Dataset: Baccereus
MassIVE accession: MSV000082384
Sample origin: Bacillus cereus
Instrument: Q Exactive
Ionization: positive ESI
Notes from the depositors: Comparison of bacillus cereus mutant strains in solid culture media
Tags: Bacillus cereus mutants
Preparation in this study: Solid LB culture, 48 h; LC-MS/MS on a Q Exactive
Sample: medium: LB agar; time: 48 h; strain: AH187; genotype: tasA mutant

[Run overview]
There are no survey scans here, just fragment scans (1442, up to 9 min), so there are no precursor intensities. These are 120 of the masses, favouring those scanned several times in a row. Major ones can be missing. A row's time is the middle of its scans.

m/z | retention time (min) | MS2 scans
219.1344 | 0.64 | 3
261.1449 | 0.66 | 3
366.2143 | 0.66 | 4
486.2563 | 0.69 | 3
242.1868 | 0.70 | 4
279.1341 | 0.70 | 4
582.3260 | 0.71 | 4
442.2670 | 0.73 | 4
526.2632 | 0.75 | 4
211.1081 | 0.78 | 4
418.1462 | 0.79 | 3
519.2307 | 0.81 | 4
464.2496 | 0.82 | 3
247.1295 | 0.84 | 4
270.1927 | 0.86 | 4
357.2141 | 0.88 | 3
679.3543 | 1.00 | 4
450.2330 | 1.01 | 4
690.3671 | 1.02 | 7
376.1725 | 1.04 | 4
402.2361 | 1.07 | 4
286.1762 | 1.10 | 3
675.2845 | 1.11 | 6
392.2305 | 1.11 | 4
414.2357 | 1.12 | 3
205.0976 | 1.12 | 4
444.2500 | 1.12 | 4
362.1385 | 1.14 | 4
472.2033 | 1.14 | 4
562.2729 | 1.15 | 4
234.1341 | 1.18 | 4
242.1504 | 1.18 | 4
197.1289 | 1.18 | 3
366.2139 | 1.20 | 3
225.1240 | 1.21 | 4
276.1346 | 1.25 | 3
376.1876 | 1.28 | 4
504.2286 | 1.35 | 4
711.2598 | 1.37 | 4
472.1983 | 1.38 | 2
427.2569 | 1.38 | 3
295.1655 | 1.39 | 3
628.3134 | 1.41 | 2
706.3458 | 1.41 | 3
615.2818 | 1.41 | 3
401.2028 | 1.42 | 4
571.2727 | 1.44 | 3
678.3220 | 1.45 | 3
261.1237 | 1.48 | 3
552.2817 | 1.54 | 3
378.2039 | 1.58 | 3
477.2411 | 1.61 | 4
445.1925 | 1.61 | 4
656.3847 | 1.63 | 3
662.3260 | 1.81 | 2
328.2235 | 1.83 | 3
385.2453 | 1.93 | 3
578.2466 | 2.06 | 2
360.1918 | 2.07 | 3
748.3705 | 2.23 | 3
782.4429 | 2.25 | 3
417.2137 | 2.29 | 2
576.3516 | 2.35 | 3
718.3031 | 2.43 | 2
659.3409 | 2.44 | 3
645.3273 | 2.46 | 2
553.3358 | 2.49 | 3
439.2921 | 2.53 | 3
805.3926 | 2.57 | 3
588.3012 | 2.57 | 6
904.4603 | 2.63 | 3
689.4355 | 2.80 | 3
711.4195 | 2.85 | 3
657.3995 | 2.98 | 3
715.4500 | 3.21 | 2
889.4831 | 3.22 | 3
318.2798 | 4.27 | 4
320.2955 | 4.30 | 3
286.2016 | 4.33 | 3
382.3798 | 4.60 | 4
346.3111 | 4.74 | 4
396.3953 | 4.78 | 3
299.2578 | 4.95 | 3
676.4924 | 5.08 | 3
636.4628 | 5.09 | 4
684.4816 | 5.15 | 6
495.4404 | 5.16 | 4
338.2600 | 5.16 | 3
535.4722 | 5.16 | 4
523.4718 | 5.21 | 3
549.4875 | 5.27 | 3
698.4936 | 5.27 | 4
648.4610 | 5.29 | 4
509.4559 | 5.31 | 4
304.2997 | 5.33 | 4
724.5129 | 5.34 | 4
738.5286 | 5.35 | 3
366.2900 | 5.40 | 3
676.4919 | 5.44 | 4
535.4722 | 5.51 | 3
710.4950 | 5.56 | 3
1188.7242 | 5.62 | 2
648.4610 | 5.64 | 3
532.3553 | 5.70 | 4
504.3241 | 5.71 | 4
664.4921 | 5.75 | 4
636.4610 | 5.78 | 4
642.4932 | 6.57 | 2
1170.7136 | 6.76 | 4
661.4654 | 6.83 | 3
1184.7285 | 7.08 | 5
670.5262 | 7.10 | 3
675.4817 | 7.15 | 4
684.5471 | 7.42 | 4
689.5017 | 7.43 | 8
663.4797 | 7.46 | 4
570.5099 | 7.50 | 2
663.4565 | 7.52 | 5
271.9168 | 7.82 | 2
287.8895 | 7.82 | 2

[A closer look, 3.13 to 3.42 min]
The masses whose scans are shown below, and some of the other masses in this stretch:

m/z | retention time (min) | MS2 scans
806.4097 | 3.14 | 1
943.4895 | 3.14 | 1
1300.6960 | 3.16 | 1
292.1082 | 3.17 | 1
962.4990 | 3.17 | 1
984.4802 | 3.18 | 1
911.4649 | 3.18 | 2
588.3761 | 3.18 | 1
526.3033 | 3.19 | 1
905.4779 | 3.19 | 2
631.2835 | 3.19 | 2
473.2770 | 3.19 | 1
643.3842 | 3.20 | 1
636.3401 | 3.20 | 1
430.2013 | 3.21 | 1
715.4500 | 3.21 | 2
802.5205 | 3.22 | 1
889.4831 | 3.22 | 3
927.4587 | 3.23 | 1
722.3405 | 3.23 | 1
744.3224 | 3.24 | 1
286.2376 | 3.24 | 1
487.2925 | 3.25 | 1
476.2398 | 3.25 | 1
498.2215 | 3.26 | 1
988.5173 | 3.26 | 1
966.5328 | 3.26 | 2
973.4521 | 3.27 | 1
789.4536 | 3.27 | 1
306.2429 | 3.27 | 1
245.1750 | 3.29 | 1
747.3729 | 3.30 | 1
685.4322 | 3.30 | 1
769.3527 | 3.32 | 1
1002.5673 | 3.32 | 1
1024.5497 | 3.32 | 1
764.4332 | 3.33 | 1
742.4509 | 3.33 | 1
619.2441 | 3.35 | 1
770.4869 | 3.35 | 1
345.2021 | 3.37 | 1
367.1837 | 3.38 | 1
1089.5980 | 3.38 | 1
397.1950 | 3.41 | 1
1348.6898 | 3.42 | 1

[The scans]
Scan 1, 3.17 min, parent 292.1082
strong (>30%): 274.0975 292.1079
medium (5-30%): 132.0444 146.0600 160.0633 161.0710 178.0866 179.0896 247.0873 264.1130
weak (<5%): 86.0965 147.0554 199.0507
C17H14N3O2+; most likely C17H13N3O2 as [M+H]+. No structure assigned. Confidence 0.98.
Assigned peaks:
  132.0444 C8H6NO+
  146.0600 C9H8NO+
  147.0554 C8H7N2O+
  160.0633 C9H8N2O+•
  161.0710 C9H9N2O+
  199.0507 C11H7N2O2+ (C6H7N lost)
  247.0873 C16H11N2O+ (CH3NO lost)
  264.1130 C16H14N3O+ (CO lost)
  274.0975 C17H12N3O+ (H2O lost)
  292.1079 C17H14N3O2+ precursor
Structure candidates for C17H13N3O2 [M+H]+, most likely first:
  0.16 O=C1Nc2ccccc2C1Cc1nc2ccccc2c(=O)[nH]1 (in silico)
  0.05 O=c1c2ccccc2nc2n1C1Nc3ccccc3C1(O)C2
  0.79 none of these

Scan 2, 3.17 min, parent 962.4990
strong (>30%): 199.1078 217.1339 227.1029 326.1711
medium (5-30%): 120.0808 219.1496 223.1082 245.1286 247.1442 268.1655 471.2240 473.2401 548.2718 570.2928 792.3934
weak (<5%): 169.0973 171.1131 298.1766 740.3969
C48H68N9O12+; most likely C48H67N9O12 as [M+H]+. No structure assigned. Confidence 0.93.
Assigned peaks:
  120.0808 C8H10N+
  169.0973 C8H13N2O2+
  171.1131 C8H15N2O2+
  199.1078 C9H15N2O3+
  217.1339 C13H17N2O+
  219.1496 C13H19N2O+
  223.1082 C11H15N2O3+
  227.1029 C10H15N2O4+
  245.1286 C14H17N2O2+
  247.1442 C14H19N2O2+
  268.1655 C13H22N3O3+
  326.1711 C15H24N3O5+
Structure candidates for C48H67N9O12 [M+H]+, most likely first:
  0.11 CC(NC(=O)C(N)C(C)C)C(=O)N1CCCC1C(=O)NC(Cc1ccccc1)C(=O)N1CCCC1C(=O)NC(CCC(=O)O)C(=O)NC(C(=O)NC(Cc1ccccc1)C(=O)NCC(=O)O)C(C)C (in silico)
  0.89 none of these

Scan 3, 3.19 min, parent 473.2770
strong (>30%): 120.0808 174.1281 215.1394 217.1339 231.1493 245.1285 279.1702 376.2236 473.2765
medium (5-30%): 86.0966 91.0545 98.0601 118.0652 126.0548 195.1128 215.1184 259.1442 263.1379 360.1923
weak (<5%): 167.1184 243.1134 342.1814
C25H37N4O5+; most likely C25H36N4O5 as [M+H]+. No structure assigned. Confidence 0.99.
Assigned peaks:
  86.0966 C5H12N+
  91.0545 C7H7+
  98.0601 C5H8NO+
  118.0652 C8H8N+
  120.0808 C8H10N+
  126.0548 C6H8NO2+
  167.1184 C9H15N2O+
  174.1281 C12H16N+
  195.1128 C10H15N2O2+
  215.1184 C13H15N2O+
  215.1394 C10H19N2O3+
  217.1339 C13H17N2O+
  231.1493 C14H19N2O+
  243.1134 C14H15N2O2+
  245.1285 C14H17N2O2+
  259.1442 C15H19N2O2+
  279.1702 C15H23N2O3+
  342.1814 C19H24N3O3+
  360.1923 C19H26N3O4+
  376.2236 C20H30N3O4+ (C5H7NO lost)
  473.2765 C25H37N4O5+ precursor
Structure candidates for C25H36N4O5 [M+H]+, most likely first:
  0.09 CC(C)CC(NC(=O)C(Cc1ccccc1)NC(=O)C1CCCN1C(=O)C1CCCN1)C(=O)O (in silico)
  0.06 CCC(C)C(NC(=O)C(Cc1ccccc1)NC(=O)C1CCCN1C(=O)C1CCCN1)C(=O)O (in silico)
  0.85 none of these

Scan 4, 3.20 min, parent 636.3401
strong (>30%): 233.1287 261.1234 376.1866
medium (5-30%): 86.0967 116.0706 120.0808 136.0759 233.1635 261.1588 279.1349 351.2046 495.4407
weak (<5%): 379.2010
C34H46N5O7+; most likely C34H45N5O7 as [M+H]+. No structure assigned. Confidence 0.99.
Assigned peaks:
  86.0967 C5H12N+
  116.0706 C5H10NO2+
  120.0808 C8H10N+
  136.0759 C8H10NO+
  233.1287 C13H17N2O2+
  233.1635 C12H19N5+•
  261.1234 C14H17N2O3+
  279.1349 C14H19N2O4+
  376.1866 C19H26N3O5+
  379.2010 C23H27N2O3+
Structure candidates for C34H45N5O7 [M+H]+, most likely first:
  0.06 CC(C)CC(NC(=O)C(N)Cc1ccccc1)C(=O)N1CCCC1C(=O)NC(Cc1ccc(O)cc1)C(=O)N1CCCC1C(=O)O (in silico)
  0.05 CCC(C)C(NC(=O)C(N)Cc1ccccc1)C(=O)N1CCCC1C(=O)NC(Cc1ccc(O)cc1)C(=O)N1CCCC1C(=O)O (in silico)
  0.89 none of these

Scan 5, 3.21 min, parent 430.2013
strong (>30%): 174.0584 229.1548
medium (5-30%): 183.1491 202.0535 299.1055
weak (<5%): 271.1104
C19H32N3O6S+; most likely C19H31N3O6S as [M+H]+. No structure assigned. Confidence 0.92.
Assigned peaks:
  174.0584 C7H12NO2S+
  183.1491 C10H19N2O+
  202.0535 C8H12NO3S+
  229.1548 C11H21N2O3+
  271.1104 C12H19N2O3S+
  299.1055 C13H19N2O4S+

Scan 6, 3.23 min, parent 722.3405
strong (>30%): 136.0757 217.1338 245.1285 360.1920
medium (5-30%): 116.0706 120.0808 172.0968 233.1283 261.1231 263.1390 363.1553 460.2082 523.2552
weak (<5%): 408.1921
C37H48N5O10+; most likely C37H47N5O10 as [M+H]+. No structure assigned. Confidence 0.97.
Assigned peaks:
  116.0706 C5H10NO2+
  120.0808 C8H10N+
  136.0757 C8H10NO+
  172.0968 C8H14NO3+
  217.1338 C13H17N2O+
  233.1283 C13H17N2O2+
  245.1285 C14H17N2O2+
  261.1231 C14H17N2O3+
  263.1390 C14H19N2O3+
  360.1920 C19H26N3O4+
  363.1553 C18H23N2O6+
  408.1921 C23H26N3O4+
  460.2082 C23H30N3O7+

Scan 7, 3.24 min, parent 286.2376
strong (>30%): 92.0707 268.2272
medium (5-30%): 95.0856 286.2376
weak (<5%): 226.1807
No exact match. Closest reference: FA 13:1 amide of threonine ([M+H]+ 314.2326), shifted by -27.9949 (-CO). 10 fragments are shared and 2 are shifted. Formula C16H31NO3, [M+H]+. Treat the relationship as a lead only.
Assigned peaks:
  92.0707 C3H10NO2+
  95.0856 C7H11+
  268.2272 C16H30NO2+ (H2O lost)
  286.2376 C16H32NO3+ precursor

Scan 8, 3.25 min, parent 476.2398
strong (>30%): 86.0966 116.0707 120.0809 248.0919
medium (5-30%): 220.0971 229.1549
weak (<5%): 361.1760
C24H34N3O7+; most likely C24H33N3O7 as [M+H]+. No structure assigned. Confidence 1.00.
Assigned peaks:
  86.0966 C5H12N+
  116.0707 C5H10NO2+
  120.0809 C8H10N+
  220.0971 C12H14NO3+
  229.1549 C11H21N2O3+
  248.0919 C13H14NO4+
  361.1760 C19H25N2O5+
Structure candidates for C24H33N3O7 [M+H]+, most likely first:
  0.13 CC(C)CC(NC(=O)C(Cc1ccccc1)NC(=O)CCC(=O)O)C(=O)N1CCCC1C(=O)O (in silico)
  0.10 CCC(C)C(NC(=O)C(Cc1ccccc1)NC(=O)CCC(=O)O)C(=O)N1CCCC1C(=O)O (in silico)
  0.77 none of these

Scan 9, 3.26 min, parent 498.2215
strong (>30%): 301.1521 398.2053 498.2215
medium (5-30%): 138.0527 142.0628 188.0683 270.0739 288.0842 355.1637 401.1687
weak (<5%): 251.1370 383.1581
Elutes with scan 8, and the two masses fit one molecule, C24H33N3O7, as [M+H]+ there and [M+Na]+ here. That would make the ion C24H33N3NaO7+.
Assigned peaks:
  138.0527 C5H9NNaO2+
  142.0628 C8H9NNa+
  188.0683 C9H11NNaO2+
  251.1370 C11H20N2NaO3+
  270.0739 C13H13NNaO4+
  288.0842 C13H15NNaO5+
  301.1521 C15H22N2NaO3+
  355.1637 C18H24N2NaO4+
  383.1581 C19H24N2NaO5+
  398.2053 C20H29N3NaO4+
  401.1687 C19H26N2NaO6+ (C5H7NO lost)
  498.2215 C24H33N3NaO7+ precursor
Structure candidates for C24H33N3O7 [M+Na]+, most likely first:
  0.09 CCC(C)C(NC(=O)C(Cc1ccccc1)NC(=O)CCC(=O)O)C(=O)N1CCCC1C(=O)O (in silico)
  0.08 CC(C)CC(NC(=O)C(Cc1ccccc1)NC(=O)CCC(=O)O)C(=O)N1CCCC1C(=O)O (in silico)
  0.83 none of these

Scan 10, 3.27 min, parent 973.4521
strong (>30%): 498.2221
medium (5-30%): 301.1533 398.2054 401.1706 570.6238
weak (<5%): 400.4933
Appears at about the same time as scan 8, and together they fit one molecule, C24H33N3O7, as [M+H]+ there and [2M+Na]+ here. That would make the ion C48H66N6NaO14+.
Assigned peaks:
  301.1533 C15H22N2NaO3+

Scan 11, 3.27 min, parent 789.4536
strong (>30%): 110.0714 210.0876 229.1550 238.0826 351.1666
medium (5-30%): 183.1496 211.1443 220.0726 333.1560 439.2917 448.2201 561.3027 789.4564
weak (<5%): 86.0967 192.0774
C38H61N8O10+; most likely C38H60N8O10 as [M+H]+. No structure assigned. Confidence 0.90.
Assigned peaks:
  86.0967 C5H12N+
  110.0714 C5H8N3+
  183.1496 C10H19N2O+
  192.0774 C9H10N3O2+
  210.0876 C9H12N3O3+
  211.1443 C11H19N2O2+
  220.0726 C10H10N3O3+
  229.1550 C11H21N2O3+
  238.0826 C10H12N3O4+
  561.3027 C27H41N6O7+
  789.4564 C38H61N8O10+ precursor

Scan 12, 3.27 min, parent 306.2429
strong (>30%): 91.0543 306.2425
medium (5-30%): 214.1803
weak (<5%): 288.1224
C19H32NO2+; most likely C19H32NO2 as [M]+. No structure assigned. Confidence 0.87.
Assigned peaks:
  91.0543 C7H7+
  214.1803 C12H24NO2+ (C7H8 lost)
  306.2425 C19H32NO2+ precursor
Structure candidates, most likely first:
  0.16 C[N+](C)(CCCCCCCCCC(=O)O)Cc1ccccc1 as [M]+ (in silico)
  0.03 O=C(O)CCCCCCCCCCCNCc1ccccc1 as [M+H]+ (in silico)
  0.81 none of these

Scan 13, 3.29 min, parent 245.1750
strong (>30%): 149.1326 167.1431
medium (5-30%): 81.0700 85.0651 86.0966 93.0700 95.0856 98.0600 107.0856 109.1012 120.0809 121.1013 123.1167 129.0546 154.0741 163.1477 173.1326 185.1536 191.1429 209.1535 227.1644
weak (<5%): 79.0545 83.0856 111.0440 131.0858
Formula C13H24O4 ([M+H]+), rings plus double bonds: 2. No structure assigned.
Assigned peaks:
  79.0545 C6H7+
  81.0700 C6H9+
  83.0856 C6H11+
  85.0651 C5H9O+
  93.0700 C7H9+
  95.0856 C7H11+
  107.0856 C8H11+
  109.1012 C8H13+
  111.0440 C6H7O2+
  121.1013 C9H13+
  123.1167 C9H15+
  129.0546 C6H9O3+
  131.0858 C10H11+
  149.1326 C11H17+
  163.1477 C12H19+
  167.1431 C11H19O+ (C2H6O3 lost)
  173.1326 C13H17+
  185.1536 C11H21O2+ (C2H4O2 lost)
  191.1429 C13H19O+ (3 H2O lost)
  209.1535 C13H21O2+ (2 H2O lost)
  227.1644 C13H23O3+ (H2O lost)

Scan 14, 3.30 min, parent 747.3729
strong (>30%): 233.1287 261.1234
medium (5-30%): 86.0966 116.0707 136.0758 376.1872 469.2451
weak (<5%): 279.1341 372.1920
C39H51N6O9+; most likely C39H50N6O9 as [M+H]+. No structure assigned. Confidence 0.97. Likely class: Polypeptides.
Assigned peaks:
  86.0966 C5H12N+
  116.0707 C5H10NO2+
  136.0758 C8H10NO+
  233.1287 C13H17N2O2+
  261.1234 C14H17N2O3+
  279.1341 C14H19N2O4+
  372.1920 C20H26N3O4+
  376.1872 C19H26N3O5+
Structure candidates for C39H50N6O9 [M+H]+, most likely first:
  0.18 CC(C)CC(NC(=O)C(Cc1ccccc1)NC(=O)C1CCC(=O)N1)C(=O)N1CCCC1C(=O)NC(Cc1ccc(O)cc1)C(=O)N1CCCC1C(=O)O (in silico)
  0.82 none of these

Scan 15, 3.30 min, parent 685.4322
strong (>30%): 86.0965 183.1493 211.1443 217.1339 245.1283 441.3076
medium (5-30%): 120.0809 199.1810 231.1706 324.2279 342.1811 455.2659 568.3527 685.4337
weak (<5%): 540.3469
C36H57N6O7+; most likely C36H56N6O7 as [M+H]+. No structure assigned. Confidence 0.98.
Assigned peaks:
  86.0965 C5H12N+
  120.0809 C8H10N+
  183.1493 C10H19N2O+
  199.1810 C11H23N2O+
  211.1443 C11H19N2O2+
  217.1339 C13H17N2O+
  231.1706 C11H23N2O3+
  245.1283 C14H17N2O2+
  324.2279 C17H30N3O3+
  342.1811 C19H24N3O3+
  441.3076 C22H41N4O5+
  455.2659 C25H35N4O4+
  685.4337 C36H57N6O7+ precursor

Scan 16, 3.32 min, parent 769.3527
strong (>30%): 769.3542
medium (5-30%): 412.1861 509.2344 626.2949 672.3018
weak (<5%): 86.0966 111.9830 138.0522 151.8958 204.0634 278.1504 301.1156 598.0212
Appears at about the same time as scan 14, and the two masses fit one molecule, C39H50N6O9, as [M+H]+ there and [M+Na]+ here. That would make the ion C39H50N6NaO9+.
Assigned peaks:
  86.0966 C5H12N+
  138.0522 C5H9NNaO2+
  204.0634 C9H11NNaO3+
  278.1504 C14H20N3O3+
  626.2949 C33H41N5NaO6+
  769.3542 C39H50N6NaO9+ precursor

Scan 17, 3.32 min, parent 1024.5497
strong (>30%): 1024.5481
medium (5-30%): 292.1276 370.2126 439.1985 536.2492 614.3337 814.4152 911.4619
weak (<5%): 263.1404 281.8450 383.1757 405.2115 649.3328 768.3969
C52H75N9NaO11+; most likely C52H75N9O11 as [M+Na]+. No structure assigned. Confidence 0.73.
Assigned peaks:
  370.2126 C21H28N3O3+
  911.4619 C46H64N8NaO10+
  1024.5481 C52H75N9NaO11+ precursor

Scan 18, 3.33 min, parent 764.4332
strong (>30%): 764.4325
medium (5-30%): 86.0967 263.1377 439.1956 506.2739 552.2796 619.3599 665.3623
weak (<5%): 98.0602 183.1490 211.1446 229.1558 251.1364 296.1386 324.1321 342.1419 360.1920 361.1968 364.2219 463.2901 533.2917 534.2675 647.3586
[M+Na]+ of C38H59N7O8; a weak lead is CCC(C)C(NC(=O)C(NC(=O)C1CCCN1C(=O)C(Cc1ccccc1)NC(=O)C1CCCN1C(=O)CN)C(C)CC)C(=O)NC(C(=O)O)C(C)C or something close to it. Confidence 0.52. Likely class: Polypeptides.
Assigned peaks:
  86.0967 C5H12N+
  98.0602 C5H8NO+
  183.1490 C10H19N2O+
  211.1446 C11H19N2O2+
  251.1364 C11H20N2NaO3+
  324.1321 C16H19N3NaO3+
  533.2917 C33H41O6+
  665.3623 C33H50N6NaO7+ (C5H9NO lost)
  764.4325 C38H59N7NaO8+ precursor
Structure candidates for C38H59N7O8 [M+Na]+, most likely first:
  0.18 CCC(C)C(NC(=O)C(NC(=O)C1CCCN1C(=O)C(Cc1ccccc1)NC(=O)C1CCCN1C(=O)CN)C(C)CC)C(=O)NC(C(=O)O)C(C)C
  0.06 CCC(C)C(NC(=O)C1CCCN1C(=O)C(Cc1ccccc1)NC(=O)C1CCCN1C(=O)CN)C(=O)NC(CC(C)C)C(=O)NC(C(=O)O)C(C)C
  0.76 none of these

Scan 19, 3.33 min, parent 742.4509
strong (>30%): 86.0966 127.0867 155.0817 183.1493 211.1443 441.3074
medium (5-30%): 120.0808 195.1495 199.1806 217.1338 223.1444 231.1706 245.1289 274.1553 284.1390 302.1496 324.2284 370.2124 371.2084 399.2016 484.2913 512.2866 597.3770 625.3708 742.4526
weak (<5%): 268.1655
Appears at about the same time as scan 18, and together they fit one molecule, C38H59N7O8, as [M+Na]+ there and [M+H]+ here. That would make the ion C38H60N7O8+.
Assigned peaks:
  86.0966 C5H12N+
  120.0808 C8H10N+
  127.0867 C6H11N2O+
  155.0817 C7H11N2O2+
  183.1493 C10H19N2O+
  195.1495 C11H19N2O+
  199.1806 C11H23N2O+
  211.1443 C11H19N2O2+
  217.1338 C13H17N2O+
  223.1444 C12H19N2O2+
  231.1706 C11H23N2O3+
  245.1289 C14H17N2O2+
  268.1655 C13H22N3O3+
  274.1553 C15H20N3O2+
  284.1390 C16H18N3O2+
  302.1496 C16H20N3O3+
  324.2284 C17H30N3O3+
  370.2124 C21H28N3O3+
  441.3074 C22H41N4O5+
  512.2866 C27H38N5O5+
  625.3708 C33H49N6O6+
  742.4526 C38H60N7O8+ precursor
Structure candidates for C38H59N7O8 [M+H]+, most likely first:
  0.48 CCC(C)C(NC(=O)C(NC(=O)C1CCCN1C(=O)C(Cc1ccccc1)NC(=O)C1CCCN1C(=O)CN)C(C)CC)C(=O)NC(C(=O)O)C(C)C
  0.12 CCC(C)C(NC(=O)C1CCCN1C(=O)C(Cc1ccccc1)NC(=O)C1CCCN1C(=O)CN)C(=O)NC(CC(C)C)C(=O)NC(C(=O)O)C(C)C
  0.40 none of these

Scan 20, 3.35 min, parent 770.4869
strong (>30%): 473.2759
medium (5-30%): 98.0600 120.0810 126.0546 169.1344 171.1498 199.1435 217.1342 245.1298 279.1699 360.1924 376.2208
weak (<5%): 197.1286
C40H64N7O8+; most likely C40H63N7O8 as [M+H]+. No structure assigned. Confidence 0.75.
Assigned peaks:
  98.0600 C5H8NO+
  120.0810 C8H10N+
  126.0546 C6H8NO2+
  169.1344 C9H17N2O+
  171.1498 C9H19N2O+
  197.1286 C10H17N2O2+
  199.1435 C10H19N2O2+
  217.1342 C13H17N2O+
  279.1699 C15H23N2O3+
  473.2759 C25H37N4O5+
Structure candidates for C40H63N7O8 [M+H]+, most likely first:
  0.14 CC(C)CC(NC(=O)C(Cc1ccccc1)NC(=O)C1CCCN1C(=O)C1CCCN1C(=O)C(NC(=O)C(NC(=O)C(N)C(C)C)C(C)C)C(C)C)C(=O)O (in silico)
  0.86 none of these

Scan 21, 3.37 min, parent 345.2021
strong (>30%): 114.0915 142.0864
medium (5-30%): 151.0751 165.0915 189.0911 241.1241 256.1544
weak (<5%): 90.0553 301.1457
Ranked ion formulas (unconfirmed): C16H29N2O6+ 0.72. If right, neutral C16H28N2O6, [M+H]+. Assuming C16H29N2O6+: fragments: 256.1544 C13H22NO4+, 189.0911 C12H13O2+, 165.0915 C10H13O2+, 151.0751 C9H11O2+, 142.0864 C7H12NO2+, 114.0915 C6H12NO+, 90.0553 C3H8NO2+. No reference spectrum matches.

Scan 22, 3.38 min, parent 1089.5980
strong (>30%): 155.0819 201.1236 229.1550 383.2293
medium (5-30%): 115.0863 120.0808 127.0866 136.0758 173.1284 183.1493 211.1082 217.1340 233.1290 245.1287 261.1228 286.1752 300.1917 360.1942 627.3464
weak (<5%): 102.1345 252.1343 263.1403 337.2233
[M+H]+ of C55H80N10O13; a weak lead is CCC(C)C(NC(=O)C1CCCN1C(=O)CNC(=O)C1CCCN1C(=O)C(Cc1ccccc1)NC(=O)C1CCCN1C(=O)C(Cc1ccc(O)cc1)NC(=O)C(NC(=O)C(CC(C)C)NC(=O)C(N)CO)C(C)C)C(=O)O or something close to it. Confidence 0.51.
Assigned peaks:
  115.0863 C5H11N2O+
  120.0808 C8H10N+
  127.0866 C6H11N2O+
  136.0758 C8H10NO+
  155.0819 C7H11N2O2+
  173.1284 C8H17N2O2+
  183.1493 C10H19N2O+
  201.1236 C9H17N2O3+
  211.1082 C10H15N2O3+
  217.1340 C13H17N2O+
  229.1550 C11H21N2O3+
  233.1290 C13H17N2O2+
  245.1287 C14H17N2O2+
  252.1343 C12H18N3O3+
  261.1228 C14H17N2O3+
  263.1403 C14H19N2O3+
  300.1917 C14H26N3O4+

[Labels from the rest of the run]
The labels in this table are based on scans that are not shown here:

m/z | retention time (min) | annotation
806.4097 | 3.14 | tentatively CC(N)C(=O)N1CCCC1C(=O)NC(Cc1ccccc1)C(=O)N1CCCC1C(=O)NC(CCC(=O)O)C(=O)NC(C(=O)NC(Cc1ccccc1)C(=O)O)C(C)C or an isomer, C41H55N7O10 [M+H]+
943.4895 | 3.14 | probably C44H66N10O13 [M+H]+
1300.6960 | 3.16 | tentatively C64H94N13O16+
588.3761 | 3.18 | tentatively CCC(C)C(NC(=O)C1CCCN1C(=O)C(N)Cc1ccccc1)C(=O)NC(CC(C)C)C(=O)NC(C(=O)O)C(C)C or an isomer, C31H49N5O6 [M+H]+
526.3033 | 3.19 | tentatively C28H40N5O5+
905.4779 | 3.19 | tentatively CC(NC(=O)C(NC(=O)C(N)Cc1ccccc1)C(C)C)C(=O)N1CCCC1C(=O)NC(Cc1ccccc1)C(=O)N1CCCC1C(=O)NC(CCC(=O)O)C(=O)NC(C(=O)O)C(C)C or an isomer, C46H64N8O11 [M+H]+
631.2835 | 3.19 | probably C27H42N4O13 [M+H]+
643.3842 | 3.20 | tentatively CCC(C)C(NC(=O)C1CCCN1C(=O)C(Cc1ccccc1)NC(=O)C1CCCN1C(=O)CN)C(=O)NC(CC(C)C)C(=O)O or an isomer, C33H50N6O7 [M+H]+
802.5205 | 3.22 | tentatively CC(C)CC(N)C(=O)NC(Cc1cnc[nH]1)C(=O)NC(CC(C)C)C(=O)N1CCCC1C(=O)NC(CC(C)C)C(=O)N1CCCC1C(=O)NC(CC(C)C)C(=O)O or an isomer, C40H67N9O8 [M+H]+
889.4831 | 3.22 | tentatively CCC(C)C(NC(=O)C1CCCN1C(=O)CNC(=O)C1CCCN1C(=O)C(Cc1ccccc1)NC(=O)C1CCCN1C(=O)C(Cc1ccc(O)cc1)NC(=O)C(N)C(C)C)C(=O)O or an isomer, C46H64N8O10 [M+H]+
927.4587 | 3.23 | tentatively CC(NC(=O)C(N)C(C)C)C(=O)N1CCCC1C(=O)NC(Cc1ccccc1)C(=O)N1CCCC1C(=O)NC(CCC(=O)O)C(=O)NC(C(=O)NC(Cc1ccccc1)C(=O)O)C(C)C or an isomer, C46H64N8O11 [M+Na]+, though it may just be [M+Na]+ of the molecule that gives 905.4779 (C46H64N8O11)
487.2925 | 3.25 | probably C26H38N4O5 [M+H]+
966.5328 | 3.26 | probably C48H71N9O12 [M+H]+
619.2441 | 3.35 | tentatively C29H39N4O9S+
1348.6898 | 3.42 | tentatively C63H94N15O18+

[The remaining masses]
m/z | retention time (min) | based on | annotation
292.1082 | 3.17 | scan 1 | probably C17H13N3O2 [M+H]+
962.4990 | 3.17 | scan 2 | probably C48H67N9O12 [M+H]+
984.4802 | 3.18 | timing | probably [M+Na]+ of the molecule that gives 962.4990 (C48H67N9O12)
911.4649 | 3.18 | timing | probably [M+Na]+ of the molecule that gives 889.4831 (C46H64N8O10)
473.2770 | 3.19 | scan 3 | probably C25H36N4O5 [M+H]+
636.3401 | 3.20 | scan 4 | probably C34H45N5O7 [M+H]+
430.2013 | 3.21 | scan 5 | probably C19H31N3O6S [M+H]+
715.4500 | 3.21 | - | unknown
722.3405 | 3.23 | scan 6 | probably C37H47N5O10 [M+H]+
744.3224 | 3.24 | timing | probably [M+Na]+ of the molecule that gives 722.3405 (C37H47N5O10)
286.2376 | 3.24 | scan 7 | probably C16H31NO3 [M+H]+
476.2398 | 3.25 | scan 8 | probably C24H33N3O7 [M+H]+
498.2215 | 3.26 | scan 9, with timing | probably [M+Na]+ of the molecule that gives 476.2398 (C24H33N3O7)
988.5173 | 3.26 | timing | probably [M+Na]+ of the molecule that gives 966.5328 (C48H71N9O12)
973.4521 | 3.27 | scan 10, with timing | probably [2M+Na]+ of the molecule that gives 476.2398 (C24H33N3O7)
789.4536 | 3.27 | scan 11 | probably C38H60N8O10 [M+H]+
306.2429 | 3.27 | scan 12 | probably C19H32NO2 [M]+
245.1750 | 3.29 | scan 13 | probably C13H24O4 [M+H]+
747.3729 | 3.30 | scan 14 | probably C39H50N6O9 [M+H]+
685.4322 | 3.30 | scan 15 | probably C36H56N6O7 [M+H]+
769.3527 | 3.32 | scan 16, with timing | probably [M+Na]+ of the molecule that gives 747.3729 (C39H50N6O9)
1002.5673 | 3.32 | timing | probably [M+H]+ of the molecule that gives 1024.5497 (C52H75N9O11)
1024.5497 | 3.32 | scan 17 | probably C52H75N9O11 [M+Na]+
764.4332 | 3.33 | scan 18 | tentatively CCC(C)C(NC(=O)C(NC(=O)C1CCCN1C(=O)C(Cc1ccccc1)NC(=O)C1CCCN1C(=O)CN)C(C)CC)C(=O)NC(C(=O)O)C(C)C or an isomer, C38H59N7O8 [M+Na]+
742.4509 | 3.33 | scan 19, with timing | probably [M+H]+ of the molecule that gives 764.4332 (C38H59N7O8)
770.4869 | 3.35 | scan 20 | probably C40H63N7O8 [M+H]+
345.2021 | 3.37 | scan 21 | unknown
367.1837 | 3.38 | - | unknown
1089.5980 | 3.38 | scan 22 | tentatively CCC(C)C(NC(=O)C1CCCN1C(=O)CNC(=O)C1CCCN1C(=O)C(Cc1ccccc1)NC(=O)C1CCCN1C(=O)C(Cc1ccc(O)cc1)NC(=O)C(NC(=O)C(CC(C)C)NC(=O)C(N)CO)C(C)C)C(=O)O or an isomer, C55H80N10O13 [M+H]+
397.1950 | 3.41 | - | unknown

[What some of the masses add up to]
- At 3.17 min, 2 masses probably come from one molecule, C48H67N9O12: 962.4990 [M+H]+ and 984.4802 [M+Na]+.
- At 3.22 min, 2 masses probably come from one molecule, tentatively CCC(C)C(NC(=O)C1CCCN1C(=O)CNC(=O)C1CCCN1C(=O)C(Cc1ccccc1)NC(=O)C1CCCN1C(=O)C(Cc1ccc(O)cc1)NC(=O)C(N)C(C)C)C(=O)O or an isomer (C46H64N8O10): 889.4831 [M+H]+ and 911.4649 [M+Na]+.
- At 3.23 min, 2 masses probably come from one molecule, C37H47N5O10: 722.3405 [M+H]+ and 744.3224 [M+Na]+.
- At 3.25 min, 3 masses probably come from one molecule, C24H33N3O7: 476.2398 [M+H]+, 498.2215 [M+Na]+ and 973.4521 [2M+Na]+.
- At 3.26 min, 2 masses probably come from one molecule, C48H71N9O12: 966.5328 [M+H]+ and 988.5173 [M+Na]+.
- At 3.30 min, 2 masses probably come from one molecule, C39H50N6O9: 747.3729 [M+H]+ and 769.3527 [M+Na]+.
- At 3.32 min, 2 masses probably come from one molecule, C52H75N9O11: 1024.5497 [M+Na]+ and 1002.5673 [M+H]+.
- At 3.33 min, 2 masses probably come from one molecule, tentatively CCC(C)C(NC(=O)C(NC(=O)C1CCCN1C(=O)C(Cc1ccccc1)NC(=O)C1CCCN1C(=O)CN)C(C)CC)C(=O)NC(C(=O)O)C(C)C or an isomer (C38H59N7O8): 764.4332 [M+Na]+ and 742.4509 [M+H]+.